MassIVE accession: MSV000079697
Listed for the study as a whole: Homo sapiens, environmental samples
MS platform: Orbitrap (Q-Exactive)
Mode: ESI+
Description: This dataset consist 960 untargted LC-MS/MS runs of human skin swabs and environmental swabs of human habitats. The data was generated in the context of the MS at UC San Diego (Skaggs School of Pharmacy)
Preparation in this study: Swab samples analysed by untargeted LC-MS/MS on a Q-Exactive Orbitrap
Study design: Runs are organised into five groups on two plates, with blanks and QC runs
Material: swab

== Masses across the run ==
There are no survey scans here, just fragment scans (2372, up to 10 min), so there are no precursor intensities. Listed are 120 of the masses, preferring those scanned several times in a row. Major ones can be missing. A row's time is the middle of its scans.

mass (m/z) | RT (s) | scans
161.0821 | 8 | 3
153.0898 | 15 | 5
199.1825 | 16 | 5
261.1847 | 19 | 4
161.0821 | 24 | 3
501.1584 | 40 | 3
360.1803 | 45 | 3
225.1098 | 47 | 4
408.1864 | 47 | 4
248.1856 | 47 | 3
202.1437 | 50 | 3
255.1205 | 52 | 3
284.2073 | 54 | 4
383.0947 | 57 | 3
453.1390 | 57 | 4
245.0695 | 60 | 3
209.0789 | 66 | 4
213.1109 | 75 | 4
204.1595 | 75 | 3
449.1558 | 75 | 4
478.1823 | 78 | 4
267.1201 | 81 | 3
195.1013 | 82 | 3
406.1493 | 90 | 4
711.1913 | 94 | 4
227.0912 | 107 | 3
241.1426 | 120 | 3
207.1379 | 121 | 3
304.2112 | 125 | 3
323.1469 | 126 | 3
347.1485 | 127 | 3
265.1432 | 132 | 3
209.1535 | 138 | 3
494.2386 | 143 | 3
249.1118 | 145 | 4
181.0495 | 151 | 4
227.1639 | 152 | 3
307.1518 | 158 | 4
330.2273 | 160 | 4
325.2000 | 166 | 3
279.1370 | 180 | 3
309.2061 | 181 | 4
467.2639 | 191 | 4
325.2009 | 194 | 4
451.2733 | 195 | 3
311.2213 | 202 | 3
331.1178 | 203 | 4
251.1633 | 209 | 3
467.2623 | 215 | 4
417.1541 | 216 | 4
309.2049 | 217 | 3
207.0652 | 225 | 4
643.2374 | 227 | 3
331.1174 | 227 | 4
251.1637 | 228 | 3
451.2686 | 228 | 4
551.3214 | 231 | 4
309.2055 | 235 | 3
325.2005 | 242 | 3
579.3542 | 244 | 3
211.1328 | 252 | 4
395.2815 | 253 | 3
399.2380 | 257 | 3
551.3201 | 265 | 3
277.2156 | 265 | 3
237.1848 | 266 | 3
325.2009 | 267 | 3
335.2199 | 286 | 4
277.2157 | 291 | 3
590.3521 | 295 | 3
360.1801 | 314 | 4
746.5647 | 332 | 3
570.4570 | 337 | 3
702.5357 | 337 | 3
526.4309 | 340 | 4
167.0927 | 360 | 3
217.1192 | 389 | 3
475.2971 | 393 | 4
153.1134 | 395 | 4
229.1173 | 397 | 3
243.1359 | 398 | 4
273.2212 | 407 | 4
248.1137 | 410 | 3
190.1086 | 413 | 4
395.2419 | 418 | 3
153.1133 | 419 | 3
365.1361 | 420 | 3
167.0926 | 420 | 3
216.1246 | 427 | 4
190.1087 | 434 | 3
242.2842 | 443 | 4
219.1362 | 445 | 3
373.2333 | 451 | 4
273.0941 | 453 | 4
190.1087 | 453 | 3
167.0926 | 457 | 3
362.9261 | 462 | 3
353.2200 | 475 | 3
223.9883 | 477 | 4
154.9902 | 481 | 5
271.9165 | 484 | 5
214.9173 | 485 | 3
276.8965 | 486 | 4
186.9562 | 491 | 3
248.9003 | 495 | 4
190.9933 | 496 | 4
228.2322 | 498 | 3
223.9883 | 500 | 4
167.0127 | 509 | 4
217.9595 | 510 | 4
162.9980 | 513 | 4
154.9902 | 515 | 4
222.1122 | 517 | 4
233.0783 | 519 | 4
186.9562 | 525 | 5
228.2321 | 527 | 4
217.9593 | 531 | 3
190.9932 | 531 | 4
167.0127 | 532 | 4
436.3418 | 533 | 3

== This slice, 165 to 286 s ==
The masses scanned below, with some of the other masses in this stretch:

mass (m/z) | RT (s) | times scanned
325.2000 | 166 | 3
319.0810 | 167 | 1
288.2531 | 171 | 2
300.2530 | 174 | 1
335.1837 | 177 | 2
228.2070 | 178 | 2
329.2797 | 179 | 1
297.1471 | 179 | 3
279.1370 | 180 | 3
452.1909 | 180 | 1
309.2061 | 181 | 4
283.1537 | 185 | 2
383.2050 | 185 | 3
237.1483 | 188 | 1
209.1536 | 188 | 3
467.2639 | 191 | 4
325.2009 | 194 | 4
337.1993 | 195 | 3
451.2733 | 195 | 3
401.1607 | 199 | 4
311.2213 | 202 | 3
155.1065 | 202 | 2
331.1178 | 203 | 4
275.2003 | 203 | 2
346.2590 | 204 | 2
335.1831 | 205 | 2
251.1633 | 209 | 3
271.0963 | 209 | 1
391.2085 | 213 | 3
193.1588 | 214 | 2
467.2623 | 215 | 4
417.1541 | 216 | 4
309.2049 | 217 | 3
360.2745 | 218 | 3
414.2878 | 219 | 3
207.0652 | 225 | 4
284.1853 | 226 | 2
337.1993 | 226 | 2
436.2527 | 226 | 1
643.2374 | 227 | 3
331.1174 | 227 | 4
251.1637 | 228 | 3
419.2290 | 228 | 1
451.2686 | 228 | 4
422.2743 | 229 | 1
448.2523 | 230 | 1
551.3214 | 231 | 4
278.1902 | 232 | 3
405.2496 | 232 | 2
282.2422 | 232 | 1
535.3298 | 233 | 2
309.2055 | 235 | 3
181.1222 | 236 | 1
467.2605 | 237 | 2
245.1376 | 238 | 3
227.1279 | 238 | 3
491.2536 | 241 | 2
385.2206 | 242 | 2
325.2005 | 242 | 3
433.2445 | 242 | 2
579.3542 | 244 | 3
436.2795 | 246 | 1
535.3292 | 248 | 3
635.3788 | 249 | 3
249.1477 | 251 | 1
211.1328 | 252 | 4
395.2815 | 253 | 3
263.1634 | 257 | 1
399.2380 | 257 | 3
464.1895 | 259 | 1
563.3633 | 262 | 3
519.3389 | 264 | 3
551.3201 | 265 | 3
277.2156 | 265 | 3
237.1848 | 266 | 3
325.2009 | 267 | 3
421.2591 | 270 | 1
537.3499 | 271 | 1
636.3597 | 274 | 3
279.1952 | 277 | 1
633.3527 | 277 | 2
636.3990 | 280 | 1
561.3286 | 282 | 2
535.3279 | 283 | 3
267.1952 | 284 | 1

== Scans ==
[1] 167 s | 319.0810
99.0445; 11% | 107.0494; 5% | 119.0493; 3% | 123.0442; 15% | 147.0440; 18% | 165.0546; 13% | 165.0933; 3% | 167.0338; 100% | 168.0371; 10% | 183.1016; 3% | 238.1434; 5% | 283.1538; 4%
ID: C16H15O7+; most likely C16H14O7 as [M+H]+. No structure assigned. Confidence 0.99. Class: Flavonoids.
Chance of each structure for C16H14O7 [M+H]+:
O=Cc1c(O)cc(O)c2c1OC(c1ccc(O)c(O)c1)C(O)C2: 9%
O=Cc1c(O)cc2c(c1O)CC(O)C(c1ccc(O)c(O)c1)O2: 8%
none of these: 83%
Annotated peaks:
m/z 167.0338 C8H7O4+
m/z 165.0546 C9H9O3+
m/z 147.0440 C9H7O2+
m/z 123.0442 C7H7O2+
m/z 107.0494 C7H7O+
m/z 99.0445 C5H7O2+

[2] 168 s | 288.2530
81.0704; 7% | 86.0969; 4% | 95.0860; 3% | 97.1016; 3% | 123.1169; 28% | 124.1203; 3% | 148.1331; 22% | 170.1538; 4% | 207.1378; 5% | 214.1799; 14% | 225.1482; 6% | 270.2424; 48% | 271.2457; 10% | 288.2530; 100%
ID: Ion formula C16H34NO3+; adduct and structure open. Confidence 0.99.
Annotated peaks:
m/z 288.2530 C16H34NO3+ precursor
m/z 270.2424 C16H32NO2+ (loss of H2O)
m/z 214.1799 C12H24NO2+ (loss of C4H10O)
m/z 170.1538 C10H20NO+
m/z 148.1331 C7H18NO2+
m/z 123.1169 C9H15+
m/z 97.1016 C7H13+
m/z 95.0860 C7H11+
m/z 86.0969 C5H12N+
m/z 81.0704 C6H9+

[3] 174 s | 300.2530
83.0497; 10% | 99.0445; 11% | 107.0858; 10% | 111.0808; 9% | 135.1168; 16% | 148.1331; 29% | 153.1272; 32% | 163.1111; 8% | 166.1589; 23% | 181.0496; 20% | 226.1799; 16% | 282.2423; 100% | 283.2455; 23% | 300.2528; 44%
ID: Ion formula C17H34NO3+; adduct and structure open. Confidence 0.96.
Annotated peaks:
m/z 300.2528 C17H34NO3+ precursor
m/z 282.2423 C17H32NO2+ (loss of H2O)
m/z 226.1799 C13H24NO2+ (loss of C4H10O)
m/z 166.1589 C11H20N+
m/z 163.1111 C11H15O+
m/z 153.1272 C10H17O+
m/z 148.1331 C7H18NO2+
m/z 135.1168 C10H15+
m/z 111.0808 C7H11O+
m/z 107.0858 C8H11+
m/z 99.0445 C5H7O2+
m/z 83.0497 C5H7O+

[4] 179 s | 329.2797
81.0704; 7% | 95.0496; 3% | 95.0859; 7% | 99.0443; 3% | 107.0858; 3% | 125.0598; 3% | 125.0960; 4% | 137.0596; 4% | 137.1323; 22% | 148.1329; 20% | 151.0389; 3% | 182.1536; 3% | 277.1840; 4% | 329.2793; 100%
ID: Candidate ion formulas, none certain: C18H37N2O3+, score 0.66. If right, neutral C18H36N2O3, [M+H]+. If C18H37N2O3+: assigned ions: 182.1536 C11H20NO+, 148.1329 C7H18NO2+, 137.1323 C10H17+, 137.0596 C8H9O2+, 125.0598 C7H9O2+, 107.0858 C8H11+, 99.0443 C5H7O2+, 95.0859 C7H11+, 95.0496 C6H7O+, 81.0704 C6H9+.

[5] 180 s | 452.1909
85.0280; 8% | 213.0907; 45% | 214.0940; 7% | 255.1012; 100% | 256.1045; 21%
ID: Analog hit: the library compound | COc1c(CCC(=O)O)cccc1OC1OC(CO)C(O)C(O)C1O | [M+NH4]+ | delta +76.0313 | +C6H4. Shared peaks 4, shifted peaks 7. That gives C22H26O9 ([M+NH4]+). The formula is firmer than the structure.
Annotated peaks:
m/z 255.1012 C16H15O3+
m/z 213.0907 C14H13O2+
m/z 85.0280 C4H5O2+

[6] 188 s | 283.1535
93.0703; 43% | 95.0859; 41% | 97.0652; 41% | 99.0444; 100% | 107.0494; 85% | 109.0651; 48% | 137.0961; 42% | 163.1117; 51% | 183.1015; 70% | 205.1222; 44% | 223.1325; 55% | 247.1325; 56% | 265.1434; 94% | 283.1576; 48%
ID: Ion formula C15H23O5+; adduct and structure open. Confidence 1.00.
Annotated peaks:
m/z 283.1576 C15H23O5+ precursor
m/z 265.1434 C15H21O4+ (loss of H2O)
m/z 247.1325 C15H19O3+ (loss of 2 H2O)
m/z 223.1325 C13H19O3+ (loss of C2H4O2)
m/z 205.1222 C13H17O2+ (loss of C2H6O3)
m/z 183.1015 C10H15O3+
m/z 163.1117 C11H15O+
m/z 137.0961 C9H13O+
m/z 109.0651 C7H9O+
m/z 107.0494 C7H7O+
m/z 99.0444 C5H7O2+
m/z 97.0652 C6H9O+
m/z 95.0859 C7H11+
m/z 93.0703 C7H9+

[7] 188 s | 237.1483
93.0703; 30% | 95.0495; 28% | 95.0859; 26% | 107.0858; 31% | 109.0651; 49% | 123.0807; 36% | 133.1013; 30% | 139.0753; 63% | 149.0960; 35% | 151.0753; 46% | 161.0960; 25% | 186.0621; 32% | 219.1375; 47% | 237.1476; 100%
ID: Ion formula C14H21O3+; adduct and structure open. Confidence 1.00.
Annotated peaks:
m/z 237.1476 C14H21O3+ precursor
m/z 219.1375 C14H19O2+ (loss of H2O)
m/z 161.0960 C11H13O+ (loss of C3H8O2)
m/z 151.0753 C9H11O2+ (loss of C5H10O)
m/z 139.0753 C8H11O2+ (loss of C6H10O)
m/z 109.0651 C7H9O+
m/z 107.0858 C8H11+
m/z 95.0859 C7H11+
m/z 95.0495 C6H7O+
m/z 93.0703 C7H9+

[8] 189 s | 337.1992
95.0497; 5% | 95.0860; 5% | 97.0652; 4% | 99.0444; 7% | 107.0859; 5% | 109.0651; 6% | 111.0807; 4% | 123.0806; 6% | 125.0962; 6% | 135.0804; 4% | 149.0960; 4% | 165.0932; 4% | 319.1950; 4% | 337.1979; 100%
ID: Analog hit: FA 18:3;O2 | [M+H-H2O]+ | delta +43.9898 | +CO2. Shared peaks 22, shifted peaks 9. That gives C19H29O5+. Treat the relationship as a lead only.
Annotated peaks:
m/z 337.1979 C19H29O5+ precursor
m/z 111.0807 C7H11O+
m/z 109.0651 C7H9O+
m/z 107.0859 C8H11+
m/z 99.0444 C5H7O2+
m/z 97.0652 C6H9O+
m/z 95.0860 C7H11+
m/z 95.0497 C6H7O+

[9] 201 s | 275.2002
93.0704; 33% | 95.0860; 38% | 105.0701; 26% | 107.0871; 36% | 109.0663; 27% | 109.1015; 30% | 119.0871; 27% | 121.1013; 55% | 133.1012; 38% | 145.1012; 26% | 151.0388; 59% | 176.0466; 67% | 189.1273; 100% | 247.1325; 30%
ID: Ion formula C18H27O2+; adduct and structure open. Confidence 1.00.
Annotated peaks:
m/z 189.1273 C13H17O+ (loss of C5H10O)
m/z 145.1012 C11H13+
m/z 109.1015 C8H13+
m/z 105.0701 C8H9+
m/z 95.0860 C7H11+
m/z 93.0704 C7H9+

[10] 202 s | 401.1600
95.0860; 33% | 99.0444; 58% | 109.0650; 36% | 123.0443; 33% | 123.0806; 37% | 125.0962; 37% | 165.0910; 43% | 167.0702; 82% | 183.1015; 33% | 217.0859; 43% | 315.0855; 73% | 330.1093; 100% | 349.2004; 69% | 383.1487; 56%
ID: Best ion formula, uncertain: C22H25O7+. Confidence 0.57.
Annotated peaks:
m/z 383.1487 C22H23O6+ (loss of H2O)
m/z 330.1093 C18H18O6+•
m/z 315.0855 C17H15O6+ (loss of C5H10O)
m/z 217.0859 C13H13O3+
m/z 183.1015 C10H15O3+
m/z 167.0702 C9H11O3+
m/z 165.0910 C10H13O2+
m/z 123.0443 C7H7O2+
m/z 109.0650 C7H9O+
m/z 99.0444 C5H7O2+
m/z 95.0860 C7H11+

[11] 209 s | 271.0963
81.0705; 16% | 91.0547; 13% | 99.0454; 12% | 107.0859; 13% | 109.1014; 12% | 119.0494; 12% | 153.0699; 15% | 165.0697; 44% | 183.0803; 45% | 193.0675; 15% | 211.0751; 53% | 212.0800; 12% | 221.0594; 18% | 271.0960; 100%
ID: C16H15O4+; most likely C16H14O4 as [M+H]+. No structure assigned. Confidence 0.91. Class: Stilbenes.
Chance of each structure for C16H14O4 [M+H]+:
COc1cc(C=Cc2ccc(O)c(C=O)c2)ccc1O: 12%
COc1cc(C=Cc2ccc(O)cc2)cc(C=O)c1O (in silico): 5%
none of these: 83%
Annotated peaks:
m/z 271.0960 C16H15O4+ precursor
m/z 221.0594 C15H9O2+
m/z 211.0751 C14H11O2+ (loss of C2H4O2)
m/z 183.0803 C13H11O+ (loss of C3H4O3)
m/z 165.0697 C13H9+
m/z 153.0699 C12H9+
m/z 119.0494 C8H7O+
m/z 107.0859 C8H11+
m/z 91.0547 C7H7+
m/z 81.0705 C6H9+

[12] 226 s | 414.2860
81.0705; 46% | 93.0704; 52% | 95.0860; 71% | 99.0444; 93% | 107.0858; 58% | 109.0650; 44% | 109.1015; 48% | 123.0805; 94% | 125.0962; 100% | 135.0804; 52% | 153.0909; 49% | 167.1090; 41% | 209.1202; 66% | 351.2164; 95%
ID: Small ions: 109.1015 C8H13+, 109.0650 C7H9O+, 107.0858 C8H11+, 99.0444 C5H7O2+, 95.0860 C7H11+, 93.0704 C7H9+, 81.0705 C6H9+. Candidate ion formulas, none certain: C22H40NO6+, score 0.17.

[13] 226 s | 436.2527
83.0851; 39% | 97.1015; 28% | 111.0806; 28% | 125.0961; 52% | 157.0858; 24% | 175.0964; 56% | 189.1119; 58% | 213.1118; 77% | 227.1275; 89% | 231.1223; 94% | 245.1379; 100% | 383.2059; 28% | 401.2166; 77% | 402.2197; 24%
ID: Best ion formula, uncertain: C20H38NO9+.
Annotated peaks:
m/z 401.2166 C20H33O8+ (loss of H2O + NH3)
m/z 383.2059 C20H31O7+ (loss of 2 H2O + NH3)
m/z 245.1379 C12H21O5+
m/z 231.1223 C11H19O5+
m/z 227.1275 C12H19O4+
m/z 213.1118 C11H17O4+
m/z 189.1119 C9H17O4+
m/z 175.0964 C8H15O4+
m/z 157.0858 C8H13O3+
m/z 111.0806 C7H11O+
m/z 97.1015 C7H13+
m/z 83.0851 C6H11+

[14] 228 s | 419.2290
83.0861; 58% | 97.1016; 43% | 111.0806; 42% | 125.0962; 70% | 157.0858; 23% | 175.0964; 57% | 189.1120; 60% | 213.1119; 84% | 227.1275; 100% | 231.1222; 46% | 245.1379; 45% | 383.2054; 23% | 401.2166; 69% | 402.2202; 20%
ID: Best ion formula, uncertain: C20H35O9+.
Annotated peaks:
m/z 401.2166 C20H33O8+ (loss of H2O)
m/z 383.2054 C20H31O7+ (loss of 2 H2O)
m/z 245.1379 C12H21O5+
m/z 231.1222 C11H19O5+
m/z 227.1275 C12H19O4+
m/z 213.1119 C11H17O4+
m/z 189.1120 C9H17O4+
m/z 175.0964 C8H15O4+
m/z 157.0858 C8H13O3+
m/z 111.0806 C7H11O+
m/z 97.1016 C7H13+
m/z 83.0861 C6H11+

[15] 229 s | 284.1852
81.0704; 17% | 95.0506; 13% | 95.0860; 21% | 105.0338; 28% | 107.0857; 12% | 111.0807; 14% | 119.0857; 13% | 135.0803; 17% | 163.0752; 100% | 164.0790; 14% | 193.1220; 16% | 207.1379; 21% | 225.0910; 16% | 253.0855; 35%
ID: Best ion formula, uncertain: C15H26NO4+. Confidence 0.70.
Chance of each structure for C15H22O4 [M+NH4]+:
4,8-Dihydroxyeudesm-7(11)-en-12,8-olide, CC1=C2CC3C(C)(O)CCCC3(C)CC2(O)OC1=O: 18%
CC1=CC2OC3(O)C(O)CC(C)(C2(C)CC1)C31CO1: 4%
none of these: 78%
Annotated peaks:
m/z 207.1379 C13H19O2+ (loss of C2H7NO2)
m/z 193.1220 C12H17O2+ (loss of C3H9NO2)
m/z 119.0857 C9H11+
m/z 111.0807 C7H11O+
m/z 107.0857 C8H11+
m/z 105.0338 C7H5O+
m/z 95.0860 C7H11+
m/z 81.0704 C6H9+

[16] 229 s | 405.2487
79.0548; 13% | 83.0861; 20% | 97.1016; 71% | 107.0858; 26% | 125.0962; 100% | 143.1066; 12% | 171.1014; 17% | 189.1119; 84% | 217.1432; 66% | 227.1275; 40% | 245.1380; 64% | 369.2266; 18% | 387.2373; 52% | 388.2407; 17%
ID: Best ion formula, uncertain: C20H37O8+.
Annotated peaks:
m/z 387.2373 C20H35O7+ (loss of H2O)
m/z 369.2266 C20H33O6+ (loss of 2 H2O)
m/z 245.1380 C12H21O5+
m/z 227.1275 C12H19O4+
m/z 217.1432 C11H21O4+
m/z 189.1119 C9H17O4+
m/z 171.1014 C9H15O3+
m/z 143.1066 C8H15O2+
m/z 107.0858 C8H11+
m/z 97.1016 C7H13+
m/z 83.0861 C6H11+
m/z 79.0548 C6H7+

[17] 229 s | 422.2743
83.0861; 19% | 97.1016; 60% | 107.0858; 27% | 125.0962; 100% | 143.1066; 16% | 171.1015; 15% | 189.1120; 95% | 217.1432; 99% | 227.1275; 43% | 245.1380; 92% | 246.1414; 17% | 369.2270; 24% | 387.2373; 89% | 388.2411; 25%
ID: Best ion formula, uncertain: C20H40NO8+.
Annotated peaks:
m/z 387.2373 C20H35O7+ (loss of H2O + NH3)
m/z 369.2270 C20H33O6+ (loss of 2 H2O + NH3)
m/z 245.1380 C12H21O5+
m/z 227.1275 C12H19O4+
m/z 217.1432 C11H21O4+
m/z 189.1120 C9H17O4+
m/z 171.1015 C9H15O3+
m/z 143.1066 C8H15O2+
m/z 107.0858 C8H11+
m/z 97.1016 C7H13+
m/z 83.0861 C6H11+

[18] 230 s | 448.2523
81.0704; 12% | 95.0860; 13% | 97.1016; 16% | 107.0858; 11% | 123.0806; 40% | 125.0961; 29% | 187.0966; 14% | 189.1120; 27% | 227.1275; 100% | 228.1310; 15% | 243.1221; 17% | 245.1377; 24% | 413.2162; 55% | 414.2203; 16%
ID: Best ion formula, uncertain: C21H38NO9+.
Annotated peaks:
m/z 413.2162 C21H33O8+ (loss of H2O + NH3)
m/z 245.1377 C12H21O5+
m/z 243.1221 C12H19O5+
m/z 227.1275 C12H19O4+
m/z 189.1120 C9H17O4+
m/z 187.0966 C9H15O4+
m/z 107.0858 C8H11+
m/z 97.1016 C7H13+
m/z 95.0860 C7H11+
m/z 81.0704 C6H9+

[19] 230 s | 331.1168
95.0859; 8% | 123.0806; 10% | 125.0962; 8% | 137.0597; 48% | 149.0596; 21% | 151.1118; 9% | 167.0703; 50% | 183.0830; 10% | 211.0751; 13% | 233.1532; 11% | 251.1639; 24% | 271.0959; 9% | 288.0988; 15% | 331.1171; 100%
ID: C18H19O6+; most likely C18H18O6 as [M+H]+. No structure assigned. Confidence 0.80.
Annotated peaks:
m/z 331.1171 C18H19O6+ precursor
m/z 288.0988 C16H16O5+•
m/z 271.0959 C16H15O4+ (loss of C2H4O2)
m/z 211.0751 C14H11O2+
m/z 167.0703 C9H11O3+
m/z 151.1118 C10H15O+
m/z 149.0596 C9H9O2+
m/z 137.0597 C8H9O2+
m/z 95.0859 C7H11+

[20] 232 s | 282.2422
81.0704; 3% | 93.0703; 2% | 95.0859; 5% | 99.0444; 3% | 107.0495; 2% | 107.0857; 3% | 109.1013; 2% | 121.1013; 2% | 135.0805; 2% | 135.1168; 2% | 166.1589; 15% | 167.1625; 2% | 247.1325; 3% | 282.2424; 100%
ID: Best ion formula, uncertain: C17H32NO2+. Confidence 0.87.
Annotated peaks:
m/z 282.2424 C17H32NO2+ precursor
m/z 166.1589 C11H20N+
m/z 135.1168 C10H15+
m/z 109.1013 C8H13+
m/z 107.0857 C8H11+
m/z 107.0495 C7H7O+
m/z 99.0444 C5H7O2+
m/z 95.0859 C7H11+
m/z 93.0703 C7H9+
m/z 81.0704 C6H9+

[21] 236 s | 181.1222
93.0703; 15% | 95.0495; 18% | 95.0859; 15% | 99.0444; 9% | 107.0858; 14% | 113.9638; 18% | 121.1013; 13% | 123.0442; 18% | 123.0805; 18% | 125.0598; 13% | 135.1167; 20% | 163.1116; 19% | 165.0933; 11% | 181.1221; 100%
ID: Ion formula C11H17O2+; adduct and structure open. Confidence 1.00.
Annotated peaks:
m/z 181.1221 C11H17O2+ precursor
m/z 163.1116 C11H15O+ (loss of H2O)
m/z 135.1167 C10H15+ (loss of CH2O2)
m/z 125.0598 C7H9O2+ (loss of C4H8)
m/z 123.0442 C7H7O2+ (loss of C4H10)
m/z 107.0858 C8H11+ (loss of C3H6O2)
m/z 99.0444 C5H7O2+ (loss of C6H10)
m/z 95.0859 C7H11+ (loss of C4H6O2)
m/z 95.0495 C6H7O+ (loss of C5H10O)
m/z 93.0703 C7H9+ (loss of C4H8O2)

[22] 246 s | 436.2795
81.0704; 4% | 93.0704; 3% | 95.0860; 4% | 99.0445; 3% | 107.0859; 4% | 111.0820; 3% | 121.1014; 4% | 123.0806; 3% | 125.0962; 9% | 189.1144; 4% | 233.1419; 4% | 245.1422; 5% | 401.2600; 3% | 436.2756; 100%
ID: Small ions: 107.0859 C8H11+, 99.0445 C5H7O2+, 95.0860 C7H11+, 93.0704 C7H9+, 81.0704 C6H9+. Candidate ion formulas, none certain: C23H38N3O5+, score 0.16.

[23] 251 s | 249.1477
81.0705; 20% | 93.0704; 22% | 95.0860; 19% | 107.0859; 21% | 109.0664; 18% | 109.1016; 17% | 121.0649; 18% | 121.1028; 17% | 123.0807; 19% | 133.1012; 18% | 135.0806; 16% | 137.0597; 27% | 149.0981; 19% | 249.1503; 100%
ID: C15H20O3, [M+H]+: Eremofortin B or an isomer (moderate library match). C=C(C)C1CC2(C)C(=CC1=O)C1OC1C(O)C2C Could also be CC(C)=C1CC2(C)C(=CC1=O)C1OC1C(O)C2C. Compound class: Organoheterocyclic compounds / Oxepanes.
Annotated peaks:
m/z 249.1503 C15H21O3+ precursor
m/z 137.0597 C8H9O2+
m/z 121.0649 C8H9O+
m/z 107.0859 C8H11+
m/z 95.0860 C7H11+
m/z 93.0704 C7H9+
m/z 81.0705 C6H9+

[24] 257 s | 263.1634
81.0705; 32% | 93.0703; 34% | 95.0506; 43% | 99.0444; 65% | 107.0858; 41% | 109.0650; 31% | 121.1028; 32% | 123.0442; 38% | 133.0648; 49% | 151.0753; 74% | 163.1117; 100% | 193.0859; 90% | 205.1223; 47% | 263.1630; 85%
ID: C16H23O3+; most likely C16H22O3 as [M+H]+. No structure assigned. Confidence 0.93.
Annotated peaks:
m/z 263.1630 C16H23O3+ precursor
m/z 205.1223 C13H17O2+ (loss of C3H6O)
m/z 193.0859 C11H13O3+ (loss of C5H10)
m/z 163.1117 C11H15O+
m/z 151.0753 C9H11O2+
m/z 133.0648 C9H9O+
m/z 123.0442 C7H7O2+
m/z 109.0650 C7H9O+
m/z 107.0858 C8H11+
m/z 99.0444 C5H7O2+
m/z 93.0703 C7H9+
m/z 81.0705 C6H9+

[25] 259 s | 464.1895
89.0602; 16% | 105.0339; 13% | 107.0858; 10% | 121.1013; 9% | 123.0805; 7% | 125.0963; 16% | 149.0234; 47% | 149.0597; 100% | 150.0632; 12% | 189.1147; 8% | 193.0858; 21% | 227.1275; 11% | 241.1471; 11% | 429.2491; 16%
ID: C23H30NO9+; most likely C23H26O9 as [M+NH4]+. No structure assigned. Confidence 0.93.
Annotated peaks:
m/z 241.1471 C16H19NO+•
m/z 227.1275 C12H19O4+
m/z 193.0858 C11H13O3+
m/z 149.0597 C9H9O2+
m/z 149.0234 C8H5O3+
m/z 107.0858 C8H11+
m/z 105.0339 C7H5O+
m/z 89.0602 C4H9O2+

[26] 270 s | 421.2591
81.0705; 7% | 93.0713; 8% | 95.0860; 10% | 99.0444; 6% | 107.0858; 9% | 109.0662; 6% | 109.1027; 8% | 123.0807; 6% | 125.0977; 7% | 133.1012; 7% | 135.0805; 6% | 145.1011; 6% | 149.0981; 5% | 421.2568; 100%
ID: Ion formula C24H37O6+; adduct and structure open. Confidence 0.96.
Annotated peaks:
m/z 421.2568 C24H37O6+ precursor
m/z 145.1011 C11H13+
m/z 107.0858 C8H11+
m/z 99.0444 C5H7O2+
m/z 95.0860 C7H11+
m/z 81.0705 C6H9+

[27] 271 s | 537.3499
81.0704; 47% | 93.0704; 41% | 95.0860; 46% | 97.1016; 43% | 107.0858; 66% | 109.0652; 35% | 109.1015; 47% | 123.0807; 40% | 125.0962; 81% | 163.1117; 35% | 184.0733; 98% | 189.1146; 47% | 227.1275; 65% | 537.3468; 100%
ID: Small ions: 163.1117 C11H15O+, 109.1015 C8H13+, 109.0652 C7H9O+, 107.0858 C8H11+, 97.1016 C7H13+, 95.0860 C7H11+, 93.0704 C7H9+, 81.0704 C6H9+.

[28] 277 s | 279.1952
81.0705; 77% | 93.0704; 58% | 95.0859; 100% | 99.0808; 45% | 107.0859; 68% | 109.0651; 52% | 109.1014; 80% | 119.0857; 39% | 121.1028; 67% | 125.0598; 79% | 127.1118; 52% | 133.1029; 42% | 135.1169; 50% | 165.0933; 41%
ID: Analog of b-Caryophyllene oxide (C=C1CCC2OC2(C)CCC2C1CC2(C)C); mass difference +58.0055, +C2H2O2. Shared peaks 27, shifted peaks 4. Likely C17H26O3, observed as [M+H]+. The scaffold is a hypothesis.
Annotated peaks:
m/z 135.1169 C10H15+
m/z 125.0598 C7H9O2+
m/z 119.0857 C9H11+
m/z 109.1014 C8H13+
m/z 109.0651 C7H9O+
m/z 107.0859 C8H11+
m/z 95.0859 C7H11+
m/z 93.0704 C7H9+
m/z 81.0705 C6H9+

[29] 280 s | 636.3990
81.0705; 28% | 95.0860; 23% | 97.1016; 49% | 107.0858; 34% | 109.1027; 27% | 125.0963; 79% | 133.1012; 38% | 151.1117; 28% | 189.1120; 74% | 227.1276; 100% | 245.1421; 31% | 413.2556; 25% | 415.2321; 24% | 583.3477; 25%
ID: Ion formula C31H58NO12+; adduct and structure open. Confidence 0.90.
Annotated peaks:
m/z 583.3477 C31H51O10+ (loss of 2 H2O + NH3)
m/z 415.2321 C21H35O8+
m/z 413.2556 C22H37O7+
m/z 245.1421 C15H19NO2+•
m/z 227.1276 C12H19O4+
m/z 189.1120 C9H17O4+
m/z 151.1117 C10H15O+
m/z 107.0858 C8H11+
m/z 97.1016 C7H13+
m/z 95.0860 C7H11+
m/z 81.0705 C6H9+

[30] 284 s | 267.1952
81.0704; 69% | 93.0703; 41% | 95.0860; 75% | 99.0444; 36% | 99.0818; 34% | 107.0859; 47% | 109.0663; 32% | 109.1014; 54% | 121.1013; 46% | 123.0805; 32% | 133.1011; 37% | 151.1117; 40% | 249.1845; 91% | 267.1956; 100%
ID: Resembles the [M+H]+ spectrum of a known compound (CC1=C(CCC(C)CC(=O)O)C2(C)CCCC(C)(C)C2C(=O)C1, m/z 321.2424); the precursor differs by -C4H6. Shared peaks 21, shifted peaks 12. So [M+H]+ of C16H26O3. Treat the relationship as a lead only.
Annotated peaks:
m/z 267.1956 C16H27O3+ precursor
m/z 249.1845 C16H25O2+ (loss of H2O)
m/z 151.1117 C10H15O+
m/z 109.1014 C8H13+
m/z 107.0859 C8H11+
m/z 95.0860 C7H11+
m/z 93.0703 C7H9+
m/z 81.0704 C6H9+

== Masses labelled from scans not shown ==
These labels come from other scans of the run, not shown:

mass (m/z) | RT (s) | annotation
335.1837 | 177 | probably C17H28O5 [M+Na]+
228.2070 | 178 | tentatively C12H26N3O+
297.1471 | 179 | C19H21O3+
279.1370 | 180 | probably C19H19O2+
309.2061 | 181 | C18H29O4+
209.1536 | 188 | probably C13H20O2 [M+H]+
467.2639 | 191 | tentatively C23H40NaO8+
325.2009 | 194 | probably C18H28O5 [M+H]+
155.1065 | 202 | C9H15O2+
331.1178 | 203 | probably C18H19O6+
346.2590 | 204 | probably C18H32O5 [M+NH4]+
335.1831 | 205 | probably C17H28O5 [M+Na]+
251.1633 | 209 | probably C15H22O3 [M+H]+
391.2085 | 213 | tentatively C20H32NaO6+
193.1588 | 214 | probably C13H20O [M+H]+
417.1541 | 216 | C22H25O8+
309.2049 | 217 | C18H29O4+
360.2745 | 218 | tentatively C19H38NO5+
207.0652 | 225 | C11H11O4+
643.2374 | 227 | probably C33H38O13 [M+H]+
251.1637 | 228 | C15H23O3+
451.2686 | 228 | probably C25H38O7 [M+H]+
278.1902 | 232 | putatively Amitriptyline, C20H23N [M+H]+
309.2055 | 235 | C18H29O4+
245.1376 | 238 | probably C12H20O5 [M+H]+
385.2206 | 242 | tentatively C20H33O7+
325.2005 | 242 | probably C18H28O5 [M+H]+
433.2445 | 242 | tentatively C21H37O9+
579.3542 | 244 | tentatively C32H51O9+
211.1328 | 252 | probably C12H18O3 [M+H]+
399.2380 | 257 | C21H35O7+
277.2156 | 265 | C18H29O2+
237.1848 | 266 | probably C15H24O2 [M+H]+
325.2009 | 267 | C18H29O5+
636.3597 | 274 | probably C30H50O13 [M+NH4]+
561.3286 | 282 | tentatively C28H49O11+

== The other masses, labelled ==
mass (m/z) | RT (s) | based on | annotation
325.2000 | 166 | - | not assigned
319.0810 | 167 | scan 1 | probably C16H14O7 [M+H]+
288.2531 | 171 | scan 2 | C16H34NO3+
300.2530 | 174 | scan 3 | C17H34NO3+
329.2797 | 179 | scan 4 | not assigned
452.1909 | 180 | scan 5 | probably C22H26O9 [M+NH4]+
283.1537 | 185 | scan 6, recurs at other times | C15H23O5+ (perhaps background, or a peak's tail)
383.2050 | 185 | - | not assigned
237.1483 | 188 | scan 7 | C14H21O3+
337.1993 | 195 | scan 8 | C19H29O5+
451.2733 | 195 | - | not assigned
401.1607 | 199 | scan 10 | tentatively C22H25O7+
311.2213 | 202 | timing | probably [M+H-H2O]+ of the molecule that gives 346.2590 (C18H32O5)
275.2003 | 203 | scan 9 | C18H27O2+
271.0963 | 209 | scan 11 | probably C16H14O4 [M+H]+
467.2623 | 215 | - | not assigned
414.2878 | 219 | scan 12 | not assigned
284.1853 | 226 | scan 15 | tentatively C15H26NO4+
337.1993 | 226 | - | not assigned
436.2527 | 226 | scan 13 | tentatively C20H38NO9+
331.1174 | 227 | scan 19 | probably C18H18O6 [M+H]+
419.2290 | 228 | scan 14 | tentatively C20H35O9+
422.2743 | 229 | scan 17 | tentatively C20H40NO8+
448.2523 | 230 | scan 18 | tentatively C21H38NO9+
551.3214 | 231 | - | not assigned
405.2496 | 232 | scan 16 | tentatively C20H37O8+
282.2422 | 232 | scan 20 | tentatively C17H32NO2+
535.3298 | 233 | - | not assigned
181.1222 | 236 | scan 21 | C11H17O2+
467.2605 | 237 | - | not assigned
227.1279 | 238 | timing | probably [M+H-H2O]+ of the molecule that gives 245.1376 (C12H20O5)
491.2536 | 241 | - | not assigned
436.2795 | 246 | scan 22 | not assigned
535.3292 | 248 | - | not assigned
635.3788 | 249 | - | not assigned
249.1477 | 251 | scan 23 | tentatively Eremofortin B or an isomer, C15H20O3 [M+H]+
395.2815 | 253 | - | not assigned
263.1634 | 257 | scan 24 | probably C16H22O3 [M+H]+
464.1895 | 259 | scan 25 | probably C23H26O9 [M+NH4]+
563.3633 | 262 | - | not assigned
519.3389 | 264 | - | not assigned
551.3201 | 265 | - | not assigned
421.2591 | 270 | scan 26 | C24H37O6+
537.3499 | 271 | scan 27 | not assigned
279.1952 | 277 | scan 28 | probably C17H26O3 [M+H]+
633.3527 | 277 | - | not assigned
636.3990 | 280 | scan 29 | C31H58NO12+
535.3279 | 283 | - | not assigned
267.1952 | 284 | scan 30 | probably C16H26O3 [M+H]+

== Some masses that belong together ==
- At 204 s, 2 masses probably come from one molecule, C18H32O5: 346.2590 [M+NH4]+ and 311.2213 [M+H-H2O]+.
- At 238 s, 2 masses probably come from one molecule, C12H20O5: 245.1376 [M+H]+ and 227.1279 [M+H-H2O]+.